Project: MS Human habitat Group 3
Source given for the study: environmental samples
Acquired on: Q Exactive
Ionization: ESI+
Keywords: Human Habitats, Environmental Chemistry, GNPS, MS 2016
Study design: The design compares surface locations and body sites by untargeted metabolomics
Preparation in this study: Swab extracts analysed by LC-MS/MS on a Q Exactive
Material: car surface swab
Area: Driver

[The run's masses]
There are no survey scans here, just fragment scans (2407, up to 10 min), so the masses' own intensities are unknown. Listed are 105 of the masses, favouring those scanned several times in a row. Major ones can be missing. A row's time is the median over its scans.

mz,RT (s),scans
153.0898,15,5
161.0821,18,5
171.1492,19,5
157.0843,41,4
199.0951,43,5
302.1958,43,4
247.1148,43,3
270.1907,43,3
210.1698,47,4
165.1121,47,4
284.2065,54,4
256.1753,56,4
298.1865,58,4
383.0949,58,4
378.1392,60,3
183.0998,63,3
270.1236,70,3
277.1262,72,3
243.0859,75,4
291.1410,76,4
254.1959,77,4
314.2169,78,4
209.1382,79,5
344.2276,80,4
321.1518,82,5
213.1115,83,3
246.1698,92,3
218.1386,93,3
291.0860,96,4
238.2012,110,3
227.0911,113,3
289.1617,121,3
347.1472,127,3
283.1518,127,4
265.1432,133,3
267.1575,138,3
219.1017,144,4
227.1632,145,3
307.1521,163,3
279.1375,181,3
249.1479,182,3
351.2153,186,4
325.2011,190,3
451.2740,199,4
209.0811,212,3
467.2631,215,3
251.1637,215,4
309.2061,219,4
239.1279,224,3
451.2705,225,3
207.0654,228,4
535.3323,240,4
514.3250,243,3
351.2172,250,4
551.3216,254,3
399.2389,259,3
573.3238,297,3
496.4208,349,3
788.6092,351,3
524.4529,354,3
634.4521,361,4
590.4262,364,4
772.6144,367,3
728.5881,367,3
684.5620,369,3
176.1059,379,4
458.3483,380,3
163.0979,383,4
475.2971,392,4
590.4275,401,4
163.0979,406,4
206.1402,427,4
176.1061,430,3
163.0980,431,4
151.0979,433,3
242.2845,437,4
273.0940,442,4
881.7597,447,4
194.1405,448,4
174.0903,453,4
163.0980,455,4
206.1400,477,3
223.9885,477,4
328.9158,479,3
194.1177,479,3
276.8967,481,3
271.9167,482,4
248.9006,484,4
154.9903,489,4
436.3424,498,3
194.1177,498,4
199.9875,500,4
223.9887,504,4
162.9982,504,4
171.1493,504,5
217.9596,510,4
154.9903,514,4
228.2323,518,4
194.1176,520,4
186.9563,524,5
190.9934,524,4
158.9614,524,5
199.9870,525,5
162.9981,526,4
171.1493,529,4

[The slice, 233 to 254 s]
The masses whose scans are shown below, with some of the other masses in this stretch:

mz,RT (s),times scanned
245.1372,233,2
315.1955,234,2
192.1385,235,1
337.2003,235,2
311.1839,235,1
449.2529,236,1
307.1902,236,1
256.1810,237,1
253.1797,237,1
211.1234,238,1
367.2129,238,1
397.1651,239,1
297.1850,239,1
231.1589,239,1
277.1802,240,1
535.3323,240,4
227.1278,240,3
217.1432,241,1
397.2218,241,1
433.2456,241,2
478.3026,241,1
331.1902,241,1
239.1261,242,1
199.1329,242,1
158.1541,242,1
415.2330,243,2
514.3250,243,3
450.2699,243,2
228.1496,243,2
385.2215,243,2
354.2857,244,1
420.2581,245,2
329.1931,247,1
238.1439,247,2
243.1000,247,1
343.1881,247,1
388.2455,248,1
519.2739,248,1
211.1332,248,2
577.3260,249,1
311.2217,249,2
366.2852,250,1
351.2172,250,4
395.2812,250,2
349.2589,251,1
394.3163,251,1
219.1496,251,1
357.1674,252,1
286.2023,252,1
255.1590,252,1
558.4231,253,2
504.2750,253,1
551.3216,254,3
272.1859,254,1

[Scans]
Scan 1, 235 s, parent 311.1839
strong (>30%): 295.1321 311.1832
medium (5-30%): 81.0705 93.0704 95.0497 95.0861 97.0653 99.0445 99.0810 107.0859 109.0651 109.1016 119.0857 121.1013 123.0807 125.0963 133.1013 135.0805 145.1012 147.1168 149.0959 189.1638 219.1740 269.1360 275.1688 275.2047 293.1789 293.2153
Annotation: Low-mass fragments fit 147.1168 C11H15+, 145.1012 C11H13+, 133.1013 C10H13+, 125.0963 C8H13O+, 123.0807 C8H11O+, 121.1013 C9H13+, 119.0857 C9H11+, 109.1016 C8H13+, 109.0651 C7H9O+, 107.0859 C8H11+, 99.0810 C6H11O+, 99.0445 C5H7O2+, 97.0653 C6H9O+, 95.0861 C7H11+, 95.0497 C6H7O+, 93.0704 C7H9+, 81.0705 C6H9+.

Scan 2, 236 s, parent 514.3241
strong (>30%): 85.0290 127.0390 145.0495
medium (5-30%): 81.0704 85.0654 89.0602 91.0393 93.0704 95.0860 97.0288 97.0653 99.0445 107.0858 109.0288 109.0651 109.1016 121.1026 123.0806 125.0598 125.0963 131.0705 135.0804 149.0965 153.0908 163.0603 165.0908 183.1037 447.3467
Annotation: Tentative composition C23H48NO11+. (p = 0.50).
Assigned peaks:
  81.0704 = C6H9+
  85.0290 = C4H5O2+
  85.0654 = C5H9O+
  89.0602 = C4H9O2+
  91.0393 = C3H7O3+
  93.0704 = C7H9+
  95.0860 = C7H11+
  97.0288 = C5H5O2+
  97.0653 = C6H9O+
  99.0445 = C5H7O2+
  107.0858 = C8H11+
  109.0288 = C6H5O2+
  109.0651 = C7H9O+
  109.1016 = C8H13+
  123.0806 = C8H11O+
  125.0598 = C7H9O2+
  125.0963 = C8H13O+
  127.0390 = C6H7O3+
  131.0705 = C6H11O3+
  145.0495 = C6H9O4+
  149.0965 = C10H13O+
  153.0908 = C9H13O2+
  163.0603 = C6H11O5+
  165.0908 = C10H13O2+

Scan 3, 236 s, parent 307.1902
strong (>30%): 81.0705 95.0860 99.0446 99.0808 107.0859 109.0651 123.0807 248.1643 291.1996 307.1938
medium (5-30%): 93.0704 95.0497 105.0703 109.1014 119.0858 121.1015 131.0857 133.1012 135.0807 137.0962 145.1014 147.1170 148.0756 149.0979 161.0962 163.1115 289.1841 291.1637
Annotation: Tentative composition C18H27O4+. (p = 0.52).
Assigned peaks:
  81.0705 = C6H9+
  93.0704 = C7H9+
  95.0497 = C6H7O+
  95.0860 = C7H11+
  99.0446 = C5H7O2+
  99.0808 = C6H11O+
  105.0703 = C8H9+
  107.0859 = C8H11+
  109.0651 = C7H9O+
  109.1014 = C8H13+
  119.0858 = C9H11+
  121.1015 = C9H13+
  123.0807 = C8H11O+
  131.0857 = C10H11+
  133.1012 = C10H13+
  137.0962 = C9H13O+
  145.1014 = C11H13+
  147.1170 = C11H15+
  161.0962 = C11H13O+
  163.1115 = C11H15O+
  307.1938 = C18H27O4+ precursor

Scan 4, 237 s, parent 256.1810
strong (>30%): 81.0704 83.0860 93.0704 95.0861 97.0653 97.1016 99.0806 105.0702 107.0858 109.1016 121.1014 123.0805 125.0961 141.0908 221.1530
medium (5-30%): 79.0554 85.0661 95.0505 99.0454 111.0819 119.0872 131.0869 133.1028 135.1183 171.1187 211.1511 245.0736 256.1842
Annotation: Tentative formulas, best first: C16H22N3+, score 0.25. Low-mass fragments fit 121.1014 C9H13+, 109.1016 C8H13+, 107.0858 C8H11+, 105.0702 C8H9+, 97.1016 C7H13+, 95.0861 C7H11+, 93.0704 C7H9+, 83.0860 C6H11+, 81.0704 C6H9+.

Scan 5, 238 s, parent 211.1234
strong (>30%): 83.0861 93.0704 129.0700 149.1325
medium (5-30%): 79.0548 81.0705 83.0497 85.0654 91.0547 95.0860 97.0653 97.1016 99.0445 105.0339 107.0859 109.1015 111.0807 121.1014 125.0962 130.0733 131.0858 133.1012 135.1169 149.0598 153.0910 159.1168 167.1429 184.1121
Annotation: Tentative composition C14H15N2+. Another ion of the same compound would help confirm this. (p = 0.75).
Assigned peaks:
  79.0548 = C6H7+
  81.0705 = C6H9+
  83.0861 = C6H11+
  91.0547 = C7H7+
  93.0704 = C7H9+
  95.0860 = C7H11+
  107.0859 = C8H11+
  129.0700 = C10H9+ (C4H6N2 lost)
  131.0858 = C10H11+ (C4H4N2 lost)
  133.1012 = C10H13+ (C4H2N2 lost)
  184.1121 = C13H14N+ (HCN lost)

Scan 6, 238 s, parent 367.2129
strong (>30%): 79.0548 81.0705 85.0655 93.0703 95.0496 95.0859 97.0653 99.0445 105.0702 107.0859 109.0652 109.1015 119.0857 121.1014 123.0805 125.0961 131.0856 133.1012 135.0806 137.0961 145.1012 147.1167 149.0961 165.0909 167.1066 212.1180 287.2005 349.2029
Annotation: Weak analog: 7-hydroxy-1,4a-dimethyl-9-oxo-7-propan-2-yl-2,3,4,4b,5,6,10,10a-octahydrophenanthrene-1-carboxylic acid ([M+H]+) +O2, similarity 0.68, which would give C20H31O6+. Tentative formulas, best first: C21H27N4O2+, score 0.68; C20H31O6+, score 0.30. Top candidate: [M+H]+ of C21H26N4O2. Under C21H27N4O2+: assigned ions: 349.2029 C21H25N4O+, 212.1180 C13H14N3+, 167.1066 C10H15O2+, 165.0909 C10H13O2+, 149.0961 C10H13O+, 147.1167 C11H15+, 145.1012 C11H13+, 137.0961 C9H13O+, 133.1012 C10H13+, 131.0856 C10H11+, 125.0961 C8H13O+, 123.0805 C8H11O+, 121.1014 C9H13+, 119.0857 C9H11+, 109.1015 C8H13+, 109.0652 C7H9O+, 107.0859 C8H11+, 105.0702 C8H9+, 99.0445 C5H7O2+, 97.0653 C6H9O+, 95.0859 C7H11+, 95.0496 C6H7O+, 93.0703 C7H9+, 85.0655 C5H9O+, 81.0705 C6H9+, 79.0548 C6H7+. Precursor loses H2O to 349.2029.

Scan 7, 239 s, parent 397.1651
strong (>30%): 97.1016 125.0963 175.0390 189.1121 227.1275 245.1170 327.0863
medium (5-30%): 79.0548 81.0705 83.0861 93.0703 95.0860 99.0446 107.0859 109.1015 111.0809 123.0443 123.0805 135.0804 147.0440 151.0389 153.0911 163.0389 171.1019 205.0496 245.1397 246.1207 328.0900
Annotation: Tentative composition C23H25O6+. (p = 0.56).
Assigned peaks:
  79.0548 = C6H7+
  81.0705 = C6H9+
  83.0861 = C6H11+
  93.0703 = C7H9+
  95.0860 = C7H11+
  97.1016 = C7H13+
  99.0446 = C5H7O2+
  107.0859 = C8H11+
  109.1015 = C8H13+
  111.0809 = C7H11O+
  123.0443 = C7H7O2+
  123.0805 = C8H11O+
  125.0963 = C8H13O+
  147.0440 = C9H7O2+
  151.0389 = C8H7O3+
  153.0911 = C9H13O2+
  163.0389 = C9H7O3+
  171.1019 = C9H15O3+
  175.0390 = C10H7O3+
  189.1121 = C9H17O4+
  205.0496 = C11H9O4+
  227.1275 = C12H19O4+
  245.1170 = C15H17O3+
  327.0863 = C18H15O6+ (C5H10 lost)

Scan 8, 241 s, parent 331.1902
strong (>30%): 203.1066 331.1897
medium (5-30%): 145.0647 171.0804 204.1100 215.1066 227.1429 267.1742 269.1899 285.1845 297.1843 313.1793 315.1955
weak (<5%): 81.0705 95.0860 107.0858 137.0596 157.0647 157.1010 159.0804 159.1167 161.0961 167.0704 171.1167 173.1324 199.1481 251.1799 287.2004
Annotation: Tentatively 15-Hydroxy-7-oxodehydroabietic acid, CC(C)(O)c1ccc2c(c1)C(=O)CC1C(C)(C(=O)O)CCCC21C (C20H26O4, [M+H]+). (p = 0.60). Likely class: Prenol lipids.
Possible structures for C20H26O4 [M+H]+ (probability):
  0.60 15-Hydroxy-7-oxodehydroabietic acid, CC(C)(O)c1ccc2c(c1)C(=O)CC1C(C)(C(=O)O)CCCC21C
  0.40 not listed
Assigned peaks:
  145.0647 = C10H9O+
  157.1010 = C12H13+
  167.0704 = C9H11O3+
  171.0804 = C12H11O+
  203.1066 = C13H15O2+
  215.1066 = C14H15O2+
  227.1429 = C16H19O+
  267.1742 = C19H23O+ (CH2O2 + H2O lost)
  269.1899 = C19H25O+ (CH2O3 lost)
  285.1845 = C19H25O2+ (CH2O2 lost)
  287.2004 = C19H27O2+ (CO2 lost)
  313.1793 = C20H25O3+ (H2O lost)
  331.1897 = C20H27O4+ precursor

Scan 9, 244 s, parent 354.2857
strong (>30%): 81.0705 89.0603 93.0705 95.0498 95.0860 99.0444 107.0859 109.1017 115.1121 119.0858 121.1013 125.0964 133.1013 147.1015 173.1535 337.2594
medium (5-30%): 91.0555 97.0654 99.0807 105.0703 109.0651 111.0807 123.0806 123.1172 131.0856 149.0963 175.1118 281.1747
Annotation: Precursor loses NH3 to 337.2594. Low-mass fragments fit 149.0963 C10H13O+, 133.1013 C10H13+, 131.0856 C10H11+, 125.0964 C8H13O+, 123.1172 C9H15+, 123.0806 C8H11O+, 121.1013 C9H13+, 119.0858 C9H11+, 115.1121 C7H15O+, 111.0807 C7H11O+, 109.1017 C8H13+, 109.0651 C7H9O+, 107.0859 C8H11+, 105.0703 C8H9+, 99.0807 C6H11O+, 99.0444 C5H7O2+, 97.0654 C6H9O+, 95.0860 C7H11+, 95.0498 C6H7O+, 93.0705 C7H9+, 89.0603 C4H9O2+, 81.0705 C6H9+. Often a marker: 89.0603 (polyethylene glycol unit); isomers are possible.

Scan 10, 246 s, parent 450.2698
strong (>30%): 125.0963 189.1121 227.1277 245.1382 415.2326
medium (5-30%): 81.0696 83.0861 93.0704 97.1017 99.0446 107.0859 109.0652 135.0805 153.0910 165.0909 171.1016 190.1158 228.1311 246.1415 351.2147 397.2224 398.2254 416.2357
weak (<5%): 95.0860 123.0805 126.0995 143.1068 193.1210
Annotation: Tentative composition C21H40NO9+.
Assigned peaks:
  81.0696 = C6H9+
  83.0861 = C6H11+
  93.0704 = C7H9+
  95.0860 = C7H11+
  97.1017 = C7H13+
  99.0446 = C5H7O2+
  107.0859 = C8H11+
  109.0652 = C7H9O+
  123.0805 = C8H11O+
  125.0963 = C8H13O+
  153.0910 = C9H13O2+
  165.0909 = C10H13O2+
  171.1016 = C9H15O3+
  189.1121 = C9H17O4+
  227.1277 = C12H19O4+
  245.1382 = C12H21O5+
  397.2224 = C21H33O7+ (2 H2O + NH3 lost)
  415.2326 = C21H35O8+ (H2O + NH3 lost)

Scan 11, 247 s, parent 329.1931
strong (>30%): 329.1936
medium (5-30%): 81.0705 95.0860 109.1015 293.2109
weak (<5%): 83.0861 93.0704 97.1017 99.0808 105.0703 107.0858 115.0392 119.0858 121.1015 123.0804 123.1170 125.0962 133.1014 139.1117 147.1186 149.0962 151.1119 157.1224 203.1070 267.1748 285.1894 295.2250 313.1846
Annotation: Tentative composition C13H25N6O4+. The call may need more than this one scan. (p = 0.66).
Possible structures for C13H24N6O4 [M+H]+ (probability):
  0.15 H-Gly-Pro-Arg-OH, NCC(=O)N1CCCC1C(=O)NC(CCCN=C(N)N)C(=O)O
  0.85 not listed
Assigned peaks:
  81.0705 = C6H9+
  83.0861 = C6H11+
  93.0704 = C7H9+
  95.0860 = C7H11+
  97.1017 = C7H13+
  99.0808 = C6H11O+
  105.0703 = C8H9+
  107.0858 = C8H11+
  109.1015 = C8H13+
  115.0392 = C5H7O3+
  119.0858 = C9H11+
  121.1015 = C9H13+
  123.0804 = C8H11O+
  123.1170 = C9H15+
  125.0962 = C8H13O+
  139.1117 = C9H15O+
  157.1224 = C9H17O2+
  329.1936 = C13H25N6O4+ precursor

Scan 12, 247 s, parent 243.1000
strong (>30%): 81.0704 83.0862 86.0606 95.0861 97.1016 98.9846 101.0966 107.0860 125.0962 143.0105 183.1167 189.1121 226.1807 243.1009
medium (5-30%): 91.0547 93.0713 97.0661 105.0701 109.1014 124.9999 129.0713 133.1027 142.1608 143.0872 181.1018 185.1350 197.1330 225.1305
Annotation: Tentative composition C13H16NaO3+. Another ion of the same compound would help confirm this. (p = 0.64).
Assigned peaks:
  81.0704 = C6H9+
  83.0862 = C6H11+
  91.0547 = C7H7+
  95.0861 = C7H11+
  97.1016 = C7H13+
  101.0966 = C6H13O+
  105.0701 = C8H9+
  107.0860 = C8H11+
  109.1014 = C8H13+
  125.0962 = C8H13O+
  143.0105 = C7H4NaO2+
  243.1009 = C13H16NaO3+ precursor

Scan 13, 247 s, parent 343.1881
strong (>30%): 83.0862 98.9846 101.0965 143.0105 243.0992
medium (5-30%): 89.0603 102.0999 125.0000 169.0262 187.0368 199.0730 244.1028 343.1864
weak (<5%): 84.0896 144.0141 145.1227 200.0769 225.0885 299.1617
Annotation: Tentatively bis(2-butoxyethyl) 2-hydroxyethyl phosphate, CCCCOCCOP(=O)(OCCO)OCCOCCCC (C14H31O7P, [M+H]+). (p = 0.63). Likely class: Organic phosphoric acids and derivatives.
Possible structures for C14H31O7P [M+H]+ (probability):
  0.63 bis(2-butoxyethyl) 2-hydroxyethyl phosphate, CCCCOCCOP(=O)(OCCO)OCCOCCCC
  0.05 CCCCOCCOCCOP(=O)(O)OCCOCCCC (in silico)
  0.32 not listed
Assigned peaks:
  83.0862 = C6H11+
  89.0603 = C4H9O2+
  98.9846 = H4O4P+
  101.0965 = C6H13O+
  125.0000 = C2H6O4P+
  143.0105 = C2H8O5P+
  169.0262 = C4H10O5P+
  187.0368 = C4H12O6P+
  199.0730 = C6H16O5P+
  243.0992 = C8H20O6P+
  343.1864 = C14H32O7P+ precursor

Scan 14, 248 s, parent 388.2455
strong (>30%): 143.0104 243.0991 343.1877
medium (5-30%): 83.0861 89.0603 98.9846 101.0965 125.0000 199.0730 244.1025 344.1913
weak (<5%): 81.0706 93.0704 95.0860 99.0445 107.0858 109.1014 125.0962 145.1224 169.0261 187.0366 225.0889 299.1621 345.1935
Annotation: Ion C16H39NO7P+, likely [M+NH4]+ of C16H35O7P; structure open. (p = 0.76).
Assigned peaks:
  83.0861 = C6H11+
  89.0603 = C4H9O2+
  98.9846 = H4O4P+
  101.0965 = C6H13O+
  125.0000 = C2H6O4P+
  143.0104 = C2H8O5P+
  169.0261 = C4H10O5P+
  187.0366 = C4H12O6P+
  199.0730 = C6H16O5P+
  243.0991 = C8H20O6P+
  299.1621 = C12H28O6P+ (C4H11NO lost)
  343.1877 = C14H32O7P+ (C2H7N lost)

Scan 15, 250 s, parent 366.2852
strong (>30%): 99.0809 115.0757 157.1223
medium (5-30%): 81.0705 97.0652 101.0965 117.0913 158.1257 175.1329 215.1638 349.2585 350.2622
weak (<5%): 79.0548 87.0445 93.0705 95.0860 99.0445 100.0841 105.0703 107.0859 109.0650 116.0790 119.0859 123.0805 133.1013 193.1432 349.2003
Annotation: Ion C18H40NO6+, likely [M+NH4]+ of C18H36O6; structure open. (p = 0.93).
Possible structures for C18H36O6 [M+NH4]+ (probability):
  0.07 CC1COC(C)COC(C)COC(C)COC(C)COC(C)CO1
  0.04 1,5,9,13,17,21-hexaoxacyclotetracosane, C1COCCCOCCCOCCCOCCCOCCCOC1
  0.04 C=CCOCC(C)OCC(C)OCC(C)OCC(C)OCC(C)O
  0.85 not listed
Assigned peaks:
  81.0705 = C6H9+
  97.0652 = C6H9O+
  99.0809 = C6H11O+
  101.0965 = C6H13O+
  115.0757 = C6H11O2+
  117.0913 = C6H13O2+
  157.1223 = C9H17O2+
  175.1329 = C9H19O3+
  349.2585 = C18H37O6+ (NH3 lost)

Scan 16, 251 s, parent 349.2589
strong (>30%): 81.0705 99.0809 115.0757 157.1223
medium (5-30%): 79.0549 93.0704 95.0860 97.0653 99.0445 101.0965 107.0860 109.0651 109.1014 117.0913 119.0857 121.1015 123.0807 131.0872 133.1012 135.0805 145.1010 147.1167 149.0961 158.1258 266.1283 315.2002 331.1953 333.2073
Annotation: Appears at about the same time as scan 15, and the two masses fit one molecule, C18H36O6, as [M+NH4]+ there and [M+H]+ here. The ion is then C18H37O6+.
Assigned peaks:
  79.0549 = C6H7+
  81.0705 = C6H9+
  93.0704 = C7H9+
  95.0860 = C7H11+
  97.0653 = C6H9O+
  99.0445 = C5H7O2+
  99.0809 = C6H11O+
  101.0965 = C6H13O+
  107.0860 = C8H11+
  109.0651 = C7H9O+
  109.1014 = C8H13+
  115.0757 = C6H11O2+
  117.0913 = C6H13O2+
  119.0857 = C9H11+
  121.1015 = C9H13+
  123.0807 = C8H11O+
  133.1012 = C10H13+
  145.1010 = C11H13+
  147.1167 = C11H15+
  149.0961 = C10H13O+
  157.1223 = C9H17O2+

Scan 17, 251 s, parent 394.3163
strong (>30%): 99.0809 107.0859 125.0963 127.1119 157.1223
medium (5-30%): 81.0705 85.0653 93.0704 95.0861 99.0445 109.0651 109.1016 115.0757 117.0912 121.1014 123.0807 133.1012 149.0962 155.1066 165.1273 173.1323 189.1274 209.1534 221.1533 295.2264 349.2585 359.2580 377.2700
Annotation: Tentative formulas, best first: C20H44NO6+, score 0.68. Under C20H44NO6+: assigned product ions: 349.2585 C18H37O6+, 295.2264 C18H31O3+, 209.1534 C13H21O2+, 189.1274 C13H17O+, 173.1323 C13H17+, 165.1273 C11H17O+, 157.1223 C9H17O2+, 155.1066 C9H15O2+, 149.0962 C10H13O+, 133.1012 C10H13+, 127.1119 C8H15O+, 125.0963 C8H13O+, 123.0807 C8H11O+, 121.1014 C9H13+, 117.0912 C6H13O2+, 115.0757 C6H11O2+, 109.1016 C8H13+, 109.0651 C7H9O+, 107.0859 C8H11+, 99.0809 C6H11O+, 99.0445 C5H7O2+, 95.0861 C7H11+, 93.0704 C7H9+, 85.0653 C5H9O+, 81.0705 C6H9+. Precursor loses C2H7N to 349.2585.

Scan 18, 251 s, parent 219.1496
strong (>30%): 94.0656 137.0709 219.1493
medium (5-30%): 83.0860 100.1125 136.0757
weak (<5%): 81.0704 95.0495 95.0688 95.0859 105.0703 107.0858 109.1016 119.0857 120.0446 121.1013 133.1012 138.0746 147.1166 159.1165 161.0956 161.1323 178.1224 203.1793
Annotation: Likely 1-cyclohexyl-3-phenylurea, O=C(Nc1ccccc1)NC1CCCCC1 (C13H18N2O, [M+H]+). (p = 0.74).
Possible structures for C13H18N2O [M+H]+ (probability):
  0.74 1-cyclohexyl-3-phenylurea, O=C(Nc1ccccc1)NC1CCCCC1
  0.26 not listed
Assigned peaks:
  83.0860 = C6H11+
  94.0656 = C6H8N+
  100.1125 = C6H14N+
  136.0757 = C8H10NO+ (C5H9N lost)
  137.0709 = C7H9N2O+ (C6H10 lost)
  178.1224 = C11H16NO+ (C2H3N lost)
  219.1493 = C13H19N2O+ precursor

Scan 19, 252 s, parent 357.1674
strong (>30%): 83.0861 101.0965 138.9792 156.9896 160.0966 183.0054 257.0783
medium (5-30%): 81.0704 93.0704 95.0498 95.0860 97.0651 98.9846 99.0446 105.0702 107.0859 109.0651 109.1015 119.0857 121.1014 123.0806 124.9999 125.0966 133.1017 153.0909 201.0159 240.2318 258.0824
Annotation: Ion C14H30O8P+, likely [M+H]+ of C14H29O8P; structure open. (p = 0.81).
Assigned peaks:
  81.0704 = C6H9+
  83.0861 = C6H11+
  93.0704 = C7H9+
  95.0498 = C6H7O+
  95.0860 = C7H11+
  97.0651 = C6H9O+
  98.9846 = H4O4P+
  99.0446 = C5H7O2+
  101.0965 = C6H13O+
  105.0702 = C8H9+
  107.0859 = C8H11+
  109.0651 = C7H9O+
  109.1015 = C8H13+
  119.0857 = C9H11+
  121.1014 = C9H13+
  123.0806 = C8H11O+
  124.9999 = C2H6O4P+
  125.0966 = C8H13O+
  133.1017 = C10H13+
  138.9792 = C2H4O5P+
  153.0909 = C9H13O2+
  156.9896 = C2H6O6P+
  183.0054 = C4H8O6P+
  201.0159 = C4H10O7P+
  257.0783 = C8H18O7P+

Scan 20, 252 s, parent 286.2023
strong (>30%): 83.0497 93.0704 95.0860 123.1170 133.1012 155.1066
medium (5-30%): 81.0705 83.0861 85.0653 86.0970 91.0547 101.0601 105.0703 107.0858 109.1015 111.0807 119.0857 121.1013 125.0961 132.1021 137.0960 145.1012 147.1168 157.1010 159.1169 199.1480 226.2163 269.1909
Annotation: Ion formula C15H28NO4+; adduct and structure open. (p = 1.00).
Assigned peaks:
  81.0705 = C6H9+
  83.0497 = C5H7O+
  83.0861 = C6H11+
  85.0653 = C5H9O+
  86.0970 = C5H12N+
  91.0547 = C7H7+
  93.0704 = C7H9+
  95.0860 = C7H11+
  101.0601 = C5H9O2+
  105.0703 = C8H9+
  107.0858 = C8H11+
  109.1015 = C8H13+
  111.0807 = C7H11O+
  119.0857 = C9H11+
  121.1013 = C9H13+
  123.1170 = C9H15+
  125.0961 = C8H13O+
  132.1021 = C6H14NO2+
  133.1012 = C10H13+
  137.0960 = C9H13O+
  145.1012 = C11H13+
  147.1168 = C11H15+
  155.1066 = C9H15O2+
  157.1010 = C12H13+
  159.1169 = C12H15+

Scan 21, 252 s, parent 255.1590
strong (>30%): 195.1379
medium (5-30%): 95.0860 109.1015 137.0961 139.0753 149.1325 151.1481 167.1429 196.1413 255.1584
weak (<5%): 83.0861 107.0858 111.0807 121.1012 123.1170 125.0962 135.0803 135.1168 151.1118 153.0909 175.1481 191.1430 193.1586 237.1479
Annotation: Ion formula C14H23O4+; adduct and structure open. (p = 0.99).
Assigned peaks:
  95.0860 = C7H11+
  109.1015 = C8H13+
  125.0962 = C8H13O+
  137.0961 = C9H13O+
  139.0753 = C8H11O2+
  149.1325 = C11H17+
  151.1481 = C11H19+
  167.1429 = C11H19O+ (C3H4O3 lost)
  191.1430 = C13H19O+ (CH2O2 + H2O lost)
  195.1379 = C12H19O2+ (C2H4O2 lost)
  255.1584 = C14H23O4+ precursor

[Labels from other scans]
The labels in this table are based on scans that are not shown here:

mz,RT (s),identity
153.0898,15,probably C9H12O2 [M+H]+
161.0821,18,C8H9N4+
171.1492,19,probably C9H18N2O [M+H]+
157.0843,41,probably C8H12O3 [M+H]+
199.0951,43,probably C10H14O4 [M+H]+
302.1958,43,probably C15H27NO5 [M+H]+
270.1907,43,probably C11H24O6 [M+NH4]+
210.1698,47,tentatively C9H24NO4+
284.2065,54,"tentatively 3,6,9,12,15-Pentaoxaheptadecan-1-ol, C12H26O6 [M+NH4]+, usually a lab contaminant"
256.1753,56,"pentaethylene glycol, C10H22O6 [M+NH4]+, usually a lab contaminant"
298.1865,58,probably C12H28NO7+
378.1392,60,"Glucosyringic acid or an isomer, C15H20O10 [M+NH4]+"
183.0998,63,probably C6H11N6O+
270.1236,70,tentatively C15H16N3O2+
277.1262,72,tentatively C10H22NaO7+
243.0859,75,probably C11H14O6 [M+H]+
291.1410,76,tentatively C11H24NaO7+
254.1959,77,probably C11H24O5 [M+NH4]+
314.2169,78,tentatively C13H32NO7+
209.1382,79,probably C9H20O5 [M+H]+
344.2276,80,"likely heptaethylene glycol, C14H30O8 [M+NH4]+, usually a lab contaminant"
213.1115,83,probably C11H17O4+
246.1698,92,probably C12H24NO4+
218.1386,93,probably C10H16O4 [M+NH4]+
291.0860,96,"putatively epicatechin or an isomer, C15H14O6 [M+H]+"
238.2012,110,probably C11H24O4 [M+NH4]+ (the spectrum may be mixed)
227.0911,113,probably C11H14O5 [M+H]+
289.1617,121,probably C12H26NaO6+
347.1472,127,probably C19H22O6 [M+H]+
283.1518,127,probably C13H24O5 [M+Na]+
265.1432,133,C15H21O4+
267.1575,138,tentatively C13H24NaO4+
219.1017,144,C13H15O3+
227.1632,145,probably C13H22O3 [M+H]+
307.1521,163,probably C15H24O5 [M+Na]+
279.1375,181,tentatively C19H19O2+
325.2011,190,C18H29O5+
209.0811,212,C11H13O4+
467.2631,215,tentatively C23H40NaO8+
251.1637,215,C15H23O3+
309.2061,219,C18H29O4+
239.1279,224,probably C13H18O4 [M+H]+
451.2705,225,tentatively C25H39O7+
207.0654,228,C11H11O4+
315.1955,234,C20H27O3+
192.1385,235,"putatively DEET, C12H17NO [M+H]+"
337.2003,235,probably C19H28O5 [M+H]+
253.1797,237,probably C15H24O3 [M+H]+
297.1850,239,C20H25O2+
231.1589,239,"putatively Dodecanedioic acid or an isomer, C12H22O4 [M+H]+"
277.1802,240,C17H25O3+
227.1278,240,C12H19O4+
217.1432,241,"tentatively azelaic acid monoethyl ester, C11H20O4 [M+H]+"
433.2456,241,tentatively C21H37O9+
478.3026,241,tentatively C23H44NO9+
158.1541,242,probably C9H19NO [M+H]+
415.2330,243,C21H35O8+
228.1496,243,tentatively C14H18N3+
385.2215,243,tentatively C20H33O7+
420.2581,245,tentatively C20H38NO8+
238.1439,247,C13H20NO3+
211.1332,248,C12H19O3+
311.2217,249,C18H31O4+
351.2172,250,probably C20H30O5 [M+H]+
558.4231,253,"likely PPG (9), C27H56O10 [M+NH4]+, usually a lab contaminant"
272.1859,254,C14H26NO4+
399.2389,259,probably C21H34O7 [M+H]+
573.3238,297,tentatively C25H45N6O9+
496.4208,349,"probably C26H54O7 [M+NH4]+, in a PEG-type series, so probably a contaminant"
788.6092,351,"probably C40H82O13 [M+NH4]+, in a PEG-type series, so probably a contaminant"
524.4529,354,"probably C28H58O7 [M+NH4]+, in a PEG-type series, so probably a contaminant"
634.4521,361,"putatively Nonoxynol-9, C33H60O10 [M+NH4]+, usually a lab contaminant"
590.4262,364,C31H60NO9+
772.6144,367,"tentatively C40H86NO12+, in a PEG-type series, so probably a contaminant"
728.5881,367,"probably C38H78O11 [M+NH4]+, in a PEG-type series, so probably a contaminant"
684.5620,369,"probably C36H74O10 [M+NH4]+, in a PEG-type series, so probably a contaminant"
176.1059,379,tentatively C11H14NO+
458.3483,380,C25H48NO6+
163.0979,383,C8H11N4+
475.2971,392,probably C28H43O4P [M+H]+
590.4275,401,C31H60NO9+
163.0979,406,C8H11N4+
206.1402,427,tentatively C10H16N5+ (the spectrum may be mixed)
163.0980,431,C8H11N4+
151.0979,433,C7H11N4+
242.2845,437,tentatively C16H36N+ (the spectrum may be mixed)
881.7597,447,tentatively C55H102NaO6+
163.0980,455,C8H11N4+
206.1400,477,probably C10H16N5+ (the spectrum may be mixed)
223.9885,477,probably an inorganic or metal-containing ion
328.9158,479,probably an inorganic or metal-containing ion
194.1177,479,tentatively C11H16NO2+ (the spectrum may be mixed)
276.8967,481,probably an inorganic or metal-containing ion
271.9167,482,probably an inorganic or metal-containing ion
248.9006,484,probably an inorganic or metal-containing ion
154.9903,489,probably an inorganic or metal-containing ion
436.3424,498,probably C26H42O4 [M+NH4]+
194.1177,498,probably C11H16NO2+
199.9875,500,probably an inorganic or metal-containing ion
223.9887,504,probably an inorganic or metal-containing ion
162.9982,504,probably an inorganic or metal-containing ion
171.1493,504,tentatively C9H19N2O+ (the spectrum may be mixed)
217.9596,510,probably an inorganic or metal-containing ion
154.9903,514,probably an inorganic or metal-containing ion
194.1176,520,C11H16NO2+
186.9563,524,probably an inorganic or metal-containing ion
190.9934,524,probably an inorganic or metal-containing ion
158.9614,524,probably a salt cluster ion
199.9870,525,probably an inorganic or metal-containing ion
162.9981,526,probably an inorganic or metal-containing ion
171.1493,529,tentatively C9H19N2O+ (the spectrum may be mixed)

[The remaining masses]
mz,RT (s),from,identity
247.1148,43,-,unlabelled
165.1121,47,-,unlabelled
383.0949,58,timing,probably [M+Na]+ of the molecule that gives 378.1392 (Glucosyringic acid or an isomer)
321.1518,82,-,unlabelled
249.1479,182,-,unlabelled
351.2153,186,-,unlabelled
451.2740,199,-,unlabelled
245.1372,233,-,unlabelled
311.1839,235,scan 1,unlabelled
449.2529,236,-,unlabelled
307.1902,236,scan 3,tentatively C18H27O4+
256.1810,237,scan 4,unlabelled
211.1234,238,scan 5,tentatively C14H15N2+
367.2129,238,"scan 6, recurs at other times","unlabelled (perhaps background, or a peak's tail)"
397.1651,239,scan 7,tentatively C23H25O6+
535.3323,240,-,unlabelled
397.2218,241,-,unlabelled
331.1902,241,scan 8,"tentatively 15-Hydroxy-7-oxodehydroabietic acid, C20H26O4 [M+H]+"
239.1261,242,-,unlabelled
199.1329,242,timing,probably [M+H-H2O]+ of the molecule that gives 217.1432 (tentatively azelaic acid monoethyl ester)
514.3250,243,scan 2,tentatively C23H48NO11+
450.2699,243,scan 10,tentatively C21H40NO9+
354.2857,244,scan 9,unlabelled
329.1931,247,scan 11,tentatively C13H25N6O4+
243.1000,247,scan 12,tentatively C13H16NaO3+
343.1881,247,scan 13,"tentatively bis(2-butoxyethyl) 2-hydroxyethyl phosphate, C14H31O7P [M+H]+, usually a lab contaminant"
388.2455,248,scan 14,probably C16H35O7P [M+NH4]+
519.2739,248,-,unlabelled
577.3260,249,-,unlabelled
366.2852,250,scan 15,probably C18H36O6 [M+NH4]+
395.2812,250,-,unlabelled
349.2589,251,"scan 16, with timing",probably [M+H]+ of the molecule that gives 366.2852 (C18H36O6)
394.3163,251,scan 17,unlabelled
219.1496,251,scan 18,"likely 1-cyclohexyl-3-phenylurea, C13H18N2O [M+H]+"
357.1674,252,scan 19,probably C14H29O8P [M+H]+
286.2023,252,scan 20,C15H28NO4+
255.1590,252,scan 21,C14H23O4+
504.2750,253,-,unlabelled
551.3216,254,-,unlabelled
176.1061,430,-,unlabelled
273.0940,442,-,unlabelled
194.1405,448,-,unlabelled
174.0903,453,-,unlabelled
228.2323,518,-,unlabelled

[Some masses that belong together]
- At 60 s, 2 masses probably come from one molecule, Glucosyringic acid or an isomer (C15H20O10): 378.1392 [M+NH4]+ and 383.0949 [M+Na]+.
- At 241 s, 2 masses probably come from one molecule, tentatively azelaic acid monoethyl ester (C11H20O4): 217.1432 [M+H]+ and 199.1329 [M+H-H2O]+.
- At 250 s, 2 masses probably come from one molecule, C18H36O6: 366.2852 [M+NH4]+ and 349.2589 [M+H]+.